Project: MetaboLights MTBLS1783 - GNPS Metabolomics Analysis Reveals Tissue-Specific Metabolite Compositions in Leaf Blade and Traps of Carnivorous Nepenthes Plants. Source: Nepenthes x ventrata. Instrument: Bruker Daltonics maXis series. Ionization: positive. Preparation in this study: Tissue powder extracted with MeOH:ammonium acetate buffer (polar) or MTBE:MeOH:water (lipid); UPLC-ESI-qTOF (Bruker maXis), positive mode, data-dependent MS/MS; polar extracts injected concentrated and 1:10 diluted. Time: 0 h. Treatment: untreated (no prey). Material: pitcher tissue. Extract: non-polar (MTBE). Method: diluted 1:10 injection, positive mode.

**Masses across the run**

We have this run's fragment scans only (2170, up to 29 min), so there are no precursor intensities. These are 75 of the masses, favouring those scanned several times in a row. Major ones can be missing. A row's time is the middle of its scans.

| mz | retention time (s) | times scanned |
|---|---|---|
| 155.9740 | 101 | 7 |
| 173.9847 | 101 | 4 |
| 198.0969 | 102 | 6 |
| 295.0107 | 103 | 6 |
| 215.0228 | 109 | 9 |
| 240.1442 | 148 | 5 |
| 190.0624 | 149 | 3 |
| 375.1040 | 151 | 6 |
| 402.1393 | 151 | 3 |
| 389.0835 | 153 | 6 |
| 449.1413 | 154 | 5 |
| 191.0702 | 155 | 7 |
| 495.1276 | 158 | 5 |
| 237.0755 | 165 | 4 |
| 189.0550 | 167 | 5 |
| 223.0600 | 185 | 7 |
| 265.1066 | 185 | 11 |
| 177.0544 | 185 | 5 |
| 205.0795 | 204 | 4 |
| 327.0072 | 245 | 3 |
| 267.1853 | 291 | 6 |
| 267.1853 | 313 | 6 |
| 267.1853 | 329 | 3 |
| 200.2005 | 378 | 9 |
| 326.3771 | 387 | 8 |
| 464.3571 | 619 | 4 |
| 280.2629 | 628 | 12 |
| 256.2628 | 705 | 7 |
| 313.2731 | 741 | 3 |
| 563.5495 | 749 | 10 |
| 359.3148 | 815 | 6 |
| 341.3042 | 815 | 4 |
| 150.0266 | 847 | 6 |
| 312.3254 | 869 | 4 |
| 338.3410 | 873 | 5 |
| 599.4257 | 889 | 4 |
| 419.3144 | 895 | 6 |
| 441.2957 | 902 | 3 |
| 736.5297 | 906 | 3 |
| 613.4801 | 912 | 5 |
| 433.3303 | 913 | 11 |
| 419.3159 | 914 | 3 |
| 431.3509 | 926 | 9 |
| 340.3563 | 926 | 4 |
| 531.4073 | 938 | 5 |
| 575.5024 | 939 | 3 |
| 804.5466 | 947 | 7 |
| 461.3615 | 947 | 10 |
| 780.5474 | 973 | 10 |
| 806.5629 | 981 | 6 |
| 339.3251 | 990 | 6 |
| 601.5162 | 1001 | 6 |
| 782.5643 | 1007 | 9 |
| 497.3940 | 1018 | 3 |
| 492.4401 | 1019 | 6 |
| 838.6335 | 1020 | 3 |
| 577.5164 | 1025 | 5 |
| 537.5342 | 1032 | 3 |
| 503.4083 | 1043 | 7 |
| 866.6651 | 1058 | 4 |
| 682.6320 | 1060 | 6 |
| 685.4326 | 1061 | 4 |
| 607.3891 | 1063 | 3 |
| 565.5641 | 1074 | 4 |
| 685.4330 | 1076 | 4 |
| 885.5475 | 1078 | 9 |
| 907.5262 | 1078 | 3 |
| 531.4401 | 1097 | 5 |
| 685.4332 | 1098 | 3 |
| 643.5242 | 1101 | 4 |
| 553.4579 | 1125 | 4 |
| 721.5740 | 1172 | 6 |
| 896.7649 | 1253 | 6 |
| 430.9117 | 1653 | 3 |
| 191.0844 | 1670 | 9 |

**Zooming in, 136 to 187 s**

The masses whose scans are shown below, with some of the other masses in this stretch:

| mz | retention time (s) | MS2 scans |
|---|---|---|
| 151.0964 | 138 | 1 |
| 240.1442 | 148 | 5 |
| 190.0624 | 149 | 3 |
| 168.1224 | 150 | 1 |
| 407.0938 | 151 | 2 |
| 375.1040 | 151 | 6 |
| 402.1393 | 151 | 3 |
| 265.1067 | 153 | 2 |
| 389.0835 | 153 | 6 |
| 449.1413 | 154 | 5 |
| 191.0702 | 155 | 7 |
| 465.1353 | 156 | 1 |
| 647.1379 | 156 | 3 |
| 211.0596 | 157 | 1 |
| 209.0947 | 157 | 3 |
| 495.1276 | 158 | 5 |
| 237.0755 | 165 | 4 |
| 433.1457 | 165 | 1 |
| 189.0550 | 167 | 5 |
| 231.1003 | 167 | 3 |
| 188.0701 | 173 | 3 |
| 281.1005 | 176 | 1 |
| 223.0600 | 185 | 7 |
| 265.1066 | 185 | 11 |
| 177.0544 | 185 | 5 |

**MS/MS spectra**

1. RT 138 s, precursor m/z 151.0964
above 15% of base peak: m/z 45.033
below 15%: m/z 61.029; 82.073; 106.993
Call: Likely formula C6H14O4 ([M+H]+, ion C6H15O4+).
Chance of each structure for C6H14O4 [M+H]+: Triethylene glycol, OCCOCCOCCO: 0.28; not listed: 0.72

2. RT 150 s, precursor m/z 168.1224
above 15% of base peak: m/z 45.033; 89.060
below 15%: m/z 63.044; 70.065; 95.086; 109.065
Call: Composition C6H18NO4+; not identified further. This ion alone may not settle the call.

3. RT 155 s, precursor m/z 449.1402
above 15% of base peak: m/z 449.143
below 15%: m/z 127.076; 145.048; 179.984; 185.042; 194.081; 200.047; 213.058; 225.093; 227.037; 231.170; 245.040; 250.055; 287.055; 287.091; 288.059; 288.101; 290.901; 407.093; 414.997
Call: Likely formula C20H26O10 ([M+Na]+, ion C20H26NaO10+). A better scan would help confirm this.

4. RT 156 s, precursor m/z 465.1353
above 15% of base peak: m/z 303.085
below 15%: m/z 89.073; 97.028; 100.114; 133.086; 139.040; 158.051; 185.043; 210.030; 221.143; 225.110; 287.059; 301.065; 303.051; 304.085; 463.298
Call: Best ion formula, uncertain: C20H26NaO11+.

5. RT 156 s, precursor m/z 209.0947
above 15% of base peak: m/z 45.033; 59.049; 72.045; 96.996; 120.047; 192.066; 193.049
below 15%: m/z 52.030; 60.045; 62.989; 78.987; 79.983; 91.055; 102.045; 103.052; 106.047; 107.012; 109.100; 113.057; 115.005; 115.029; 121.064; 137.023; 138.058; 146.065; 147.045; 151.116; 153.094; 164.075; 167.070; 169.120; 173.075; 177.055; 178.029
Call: Best ion formula, uncertain: C7H17N2O3S+.

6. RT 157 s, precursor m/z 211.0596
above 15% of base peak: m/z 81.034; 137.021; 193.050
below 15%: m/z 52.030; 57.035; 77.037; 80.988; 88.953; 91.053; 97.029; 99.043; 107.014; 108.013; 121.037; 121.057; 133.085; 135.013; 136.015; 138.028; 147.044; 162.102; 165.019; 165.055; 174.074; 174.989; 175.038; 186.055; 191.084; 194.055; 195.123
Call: Likely formula C10H10O5 ([M+H]+, ion C10H11O5+).

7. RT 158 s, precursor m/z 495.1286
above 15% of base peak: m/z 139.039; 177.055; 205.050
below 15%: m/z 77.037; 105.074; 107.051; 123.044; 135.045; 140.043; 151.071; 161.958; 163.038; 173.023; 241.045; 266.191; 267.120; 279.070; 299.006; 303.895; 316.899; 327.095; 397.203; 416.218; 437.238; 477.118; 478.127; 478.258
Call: Best ion formula, uncertain: C26H23O10+.

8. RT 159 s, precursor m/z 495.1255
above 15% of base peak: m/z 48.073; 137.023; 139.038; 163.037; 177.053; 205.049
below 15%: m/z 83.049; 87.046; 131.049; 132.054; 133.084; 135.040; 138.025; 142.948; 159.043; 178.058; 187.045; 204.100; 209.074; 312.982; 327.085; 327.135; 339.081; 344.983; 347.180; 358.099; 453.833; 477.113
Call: Unassigned.

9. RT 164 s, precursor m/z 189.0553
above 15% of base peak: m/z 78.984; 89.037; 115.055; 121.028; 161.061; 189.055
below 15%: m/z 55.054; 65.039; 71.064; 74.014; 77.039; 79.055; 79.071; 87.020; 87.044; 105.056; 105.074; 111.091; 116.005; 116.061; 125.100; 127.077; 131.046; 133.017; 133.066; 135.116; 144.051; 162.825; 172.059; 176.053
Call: Best ion formula, uncertain: C11H9O3+. Possibly formed in the source.

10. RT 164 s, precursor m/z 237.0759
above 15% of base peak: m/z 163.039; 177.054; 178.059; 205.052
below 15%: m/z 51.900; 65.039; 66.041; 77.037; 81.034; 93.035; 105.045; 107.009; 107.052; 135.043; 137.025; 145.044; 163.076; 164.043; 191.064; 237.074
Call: Best ion formula, uncertain: C12H13O5+. A better scan would help confirm this.

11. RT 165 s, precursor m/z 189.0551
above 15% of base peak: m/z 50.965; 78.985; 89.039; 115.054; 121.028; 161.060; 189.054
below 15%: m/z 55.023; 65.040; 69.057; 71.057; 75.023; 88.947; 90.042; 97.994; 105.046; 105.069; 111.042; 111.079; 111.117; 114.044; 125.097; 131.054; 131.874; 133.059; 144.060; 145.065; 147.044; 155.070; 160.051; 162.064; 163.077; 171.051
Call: Likely formula C11H8O3 ([M+H]+, ion C11H9O3+). A better scan would help confirm this.
Chance of each structure for C11H8O3 [M+H]+: Plumbagin, CC1=CC(=O)c2c(O)cccc2C1=O: 0.19; not listed: 0.81

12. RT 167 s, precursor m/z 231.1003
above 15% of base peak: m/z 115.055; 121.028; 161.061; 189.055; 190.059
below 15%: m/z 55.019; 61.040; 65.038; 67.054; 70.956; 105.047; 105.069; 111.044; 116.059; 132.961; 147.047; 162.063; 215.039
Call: Likely formula C14H14O3 ([M+H]+, ion C14H15O3+). Likely class: Naphthalenes.
Chance of each structure for C14H14O3 [M+H]+: 2-methyl-5-propan-2-yloxynaphthalene-1,4-dione, CC1=CC(=O)c2c(OC(C)C)cccc2C1=O: 0.35; not listed: 0.65

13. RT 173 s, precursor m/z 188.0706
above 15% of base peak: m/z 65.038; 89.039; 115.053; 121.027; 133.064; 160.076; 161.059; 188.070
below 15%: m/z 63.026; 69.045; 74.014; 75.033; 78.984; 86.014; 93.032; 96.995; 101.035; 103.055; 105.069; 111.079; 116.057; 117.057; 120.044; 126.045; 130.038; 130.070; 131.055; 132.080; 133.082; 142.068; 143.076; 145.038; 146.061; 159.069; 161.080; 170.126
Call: Fragment formulas: 161.059 C10H9O2+, 160.076 C10H10NO+, 133.064 C9H9O+, 121.027 C7H5O2+, 89.039 C7H5+, 65.038 C5H5+. Composition C11H10NO2+; not identified further.

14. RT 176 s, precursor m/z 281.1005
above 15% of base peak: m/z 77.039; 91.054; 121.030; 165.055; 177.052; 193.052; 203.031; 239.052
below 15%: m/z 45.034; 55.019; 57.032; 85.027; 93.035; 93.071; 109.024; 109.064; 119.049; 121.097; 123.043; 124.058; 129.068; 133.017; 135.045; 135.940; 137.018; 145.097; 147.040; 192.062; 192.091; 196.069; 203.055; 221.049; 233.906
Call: Best ion formula, uncertain: C14H17O6+.

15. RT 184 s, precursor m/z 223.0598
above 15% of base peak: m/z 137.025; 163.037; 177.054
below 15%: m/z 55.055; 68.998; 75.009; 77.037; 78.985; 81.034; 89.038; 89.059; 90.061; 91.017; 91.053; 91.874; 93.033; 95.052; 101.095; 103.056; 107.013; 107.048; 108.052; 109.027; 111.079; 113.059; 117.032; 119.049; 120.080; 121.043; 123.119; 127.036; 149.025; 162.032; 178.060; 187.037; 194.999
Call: Likely formula C11H10O5 ([M+H]+, ion C11H11O5+). A better scan would help confirm this.

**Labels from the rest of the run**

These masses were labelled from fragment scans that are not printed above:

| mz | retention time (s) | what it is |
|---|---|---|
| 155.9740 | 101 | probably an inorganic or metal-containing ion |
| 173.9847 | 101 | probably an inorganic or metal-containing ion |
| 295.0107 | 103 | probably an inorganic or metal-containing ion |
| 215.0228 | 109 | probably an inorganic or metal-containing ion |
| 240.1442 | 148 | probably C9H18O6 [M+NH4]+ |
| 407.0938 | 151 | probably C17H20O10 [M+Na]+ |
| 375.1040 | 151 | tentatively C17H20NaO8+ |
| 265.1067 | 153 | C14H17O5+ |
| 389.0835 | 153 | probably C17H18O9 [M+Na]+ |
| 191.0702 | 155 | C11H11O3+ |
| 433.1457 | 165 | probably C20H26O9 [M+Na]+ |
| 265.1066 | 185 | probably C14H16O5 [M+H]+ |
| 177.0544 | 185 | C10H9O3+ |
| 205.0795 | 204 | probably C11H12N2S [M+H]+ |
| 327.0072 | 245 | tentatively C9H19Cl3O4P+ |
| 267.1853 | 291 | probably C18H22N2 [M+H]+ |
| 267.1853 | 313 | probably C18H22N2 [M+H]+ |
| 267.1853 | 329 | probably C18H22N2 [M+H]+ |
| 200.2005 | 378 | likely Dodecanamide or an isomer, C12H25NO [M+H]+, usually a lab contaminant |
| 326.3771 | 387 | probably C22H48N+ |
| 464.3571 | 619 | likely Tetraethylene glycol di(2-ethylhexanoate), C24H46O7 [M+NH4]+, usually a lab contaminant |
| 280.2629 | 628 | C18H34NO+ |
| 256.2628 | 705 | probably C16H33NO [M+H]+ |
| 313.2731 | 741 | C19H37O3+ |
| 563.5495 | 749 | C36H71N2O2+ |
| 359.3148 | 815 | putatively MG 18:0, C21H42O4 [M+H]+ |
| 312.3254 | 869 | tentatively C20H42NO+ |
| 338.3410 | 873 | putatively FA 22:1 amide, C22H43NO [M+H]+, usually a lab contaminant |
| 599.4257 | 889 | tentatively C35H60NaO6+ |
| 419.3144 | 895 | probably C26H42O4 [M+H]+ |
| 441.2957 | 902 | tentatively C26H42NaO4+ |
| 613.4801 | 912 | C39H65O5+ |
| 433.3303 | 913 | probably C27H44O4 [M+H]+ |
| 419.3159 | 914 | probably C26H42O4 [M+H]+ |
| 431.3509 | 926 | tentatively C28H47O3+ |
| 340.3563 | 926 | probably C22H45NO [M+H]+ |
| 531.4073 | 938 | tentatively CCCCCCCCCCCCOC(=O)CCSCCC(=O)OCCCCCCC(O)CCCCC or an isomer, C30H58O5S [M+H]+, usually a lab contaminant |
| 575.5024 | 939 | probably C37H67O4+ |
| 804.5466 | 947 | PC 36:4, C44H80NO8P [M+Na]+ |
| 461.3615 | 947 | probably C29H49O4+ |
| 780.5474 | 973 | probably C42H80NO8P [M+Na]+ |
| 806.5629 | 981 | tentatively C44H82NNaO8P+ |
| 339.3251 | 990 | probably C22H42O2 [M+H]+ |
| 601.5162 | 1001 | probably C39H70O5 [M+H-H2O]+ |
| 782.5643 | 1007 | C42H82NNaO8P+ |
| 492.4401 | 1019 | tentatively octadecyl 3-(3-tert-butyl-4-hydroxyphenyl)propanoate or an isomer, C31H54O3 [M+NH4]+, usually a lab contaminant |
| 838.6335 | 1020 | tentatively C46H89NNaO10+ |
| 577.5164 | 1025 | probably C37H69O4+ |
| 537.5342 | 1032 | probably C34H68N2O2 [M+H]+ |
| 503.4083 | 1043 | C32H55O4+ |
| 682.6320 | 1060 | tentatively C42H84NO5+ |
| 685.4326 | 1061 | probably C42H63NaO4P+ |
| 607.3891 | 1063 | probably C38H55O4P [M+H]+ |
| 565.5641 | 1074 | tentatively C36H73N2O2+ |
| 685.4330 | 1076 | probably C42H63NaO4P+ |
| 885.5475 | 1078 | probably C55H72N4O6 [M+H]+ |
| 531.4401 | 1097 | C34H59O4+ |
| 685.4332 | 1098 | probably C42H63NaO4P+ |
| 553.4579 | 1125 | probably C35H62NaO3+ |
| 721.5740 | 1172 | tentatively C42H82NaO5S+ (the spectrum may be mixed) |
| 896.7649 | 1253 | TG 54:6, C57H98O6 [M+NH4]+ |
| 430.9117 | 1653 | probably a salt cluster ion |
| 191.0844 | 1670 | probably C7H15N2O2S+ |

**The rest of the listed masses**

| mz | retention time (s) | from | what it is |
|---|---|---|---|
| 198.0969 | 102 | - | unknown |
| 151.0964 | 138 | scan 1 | probably C6H14O4 [M+H]+ |
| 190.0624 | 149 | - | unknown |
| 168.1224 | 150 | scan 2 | probably C6H18NO4+ |
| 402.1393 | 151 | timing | probably [M+NH4]+ of the molecule that gives 407.0938 (C17H20O10) |
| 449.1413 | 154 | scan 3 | probably C20H26O10 [M+Na]+ |
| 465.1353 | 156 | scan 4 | tentatively C20H26NaO11+ |
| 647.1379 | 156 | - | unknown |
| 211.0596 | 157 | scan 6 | probably C10H10O5 [M+H]+ |
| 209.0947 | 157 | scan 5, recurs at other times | tentatively C7H17N2O3S+ (perhaps background, or a peak's tail) |
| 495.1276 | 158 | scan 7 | tentatively C26H23O10+ |
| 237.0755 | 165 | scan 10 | tentatively C12H13O5+ |
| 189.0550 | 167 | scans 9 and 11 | probably C11H8O3 [M+H]+ |
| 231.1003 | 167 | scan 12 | probably C14H14O3 [M+H]+ |
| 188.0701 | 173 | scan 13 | C11H10NO2+ |
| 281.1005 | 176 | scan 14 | tentatively C14H17O6+ |
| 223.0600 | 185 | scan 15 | probably C11H10O5 [M+H]+ |
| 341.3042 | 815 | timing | probably [M+H-H2O]+ of the molecule that gives 359.3148 (putatively MG 18:0) |
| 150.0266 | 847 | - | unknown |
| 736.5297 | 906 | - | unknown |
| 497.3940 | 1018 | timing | probably [M+Na]+ of the molecule that gives 492.4401 (C31H54O3), usually a lab contaminant |
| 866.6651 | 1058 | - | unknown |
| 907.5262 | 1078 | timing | probably [M+Na]+ of the molecule that gives 885.5475 (C55H72N4O6) |
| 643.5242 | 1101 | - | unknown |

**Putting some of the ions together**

- At 151 s, 2 masses probably come from one molecule, C17H20O10: 407.0938 [M+Na]+ and 402.1393 [M+NH4]+.
- At 815 s, 2 masses probably come from one molecule, putatively MG 18:0 (C21H42O4): 359.3148 [M+H]+ and 341.3042 [M+H-H2O]+.
- At 1019 s, 2 masses probably come from one molecule, tentatively octadecyl 3-(3-tert-butyl-4-hydroxyphenyl)propanoate or an isomer (C31H54O3), usually a lab contaminant: 492.4401 [M+NH4]+ and 497.3940 [M+Na]+.
- At 1078 s, 2 masses probably come from one molecule, C55H72N4O6: 885.5475 [M+H]+ and 907.5262 [M+Na]+.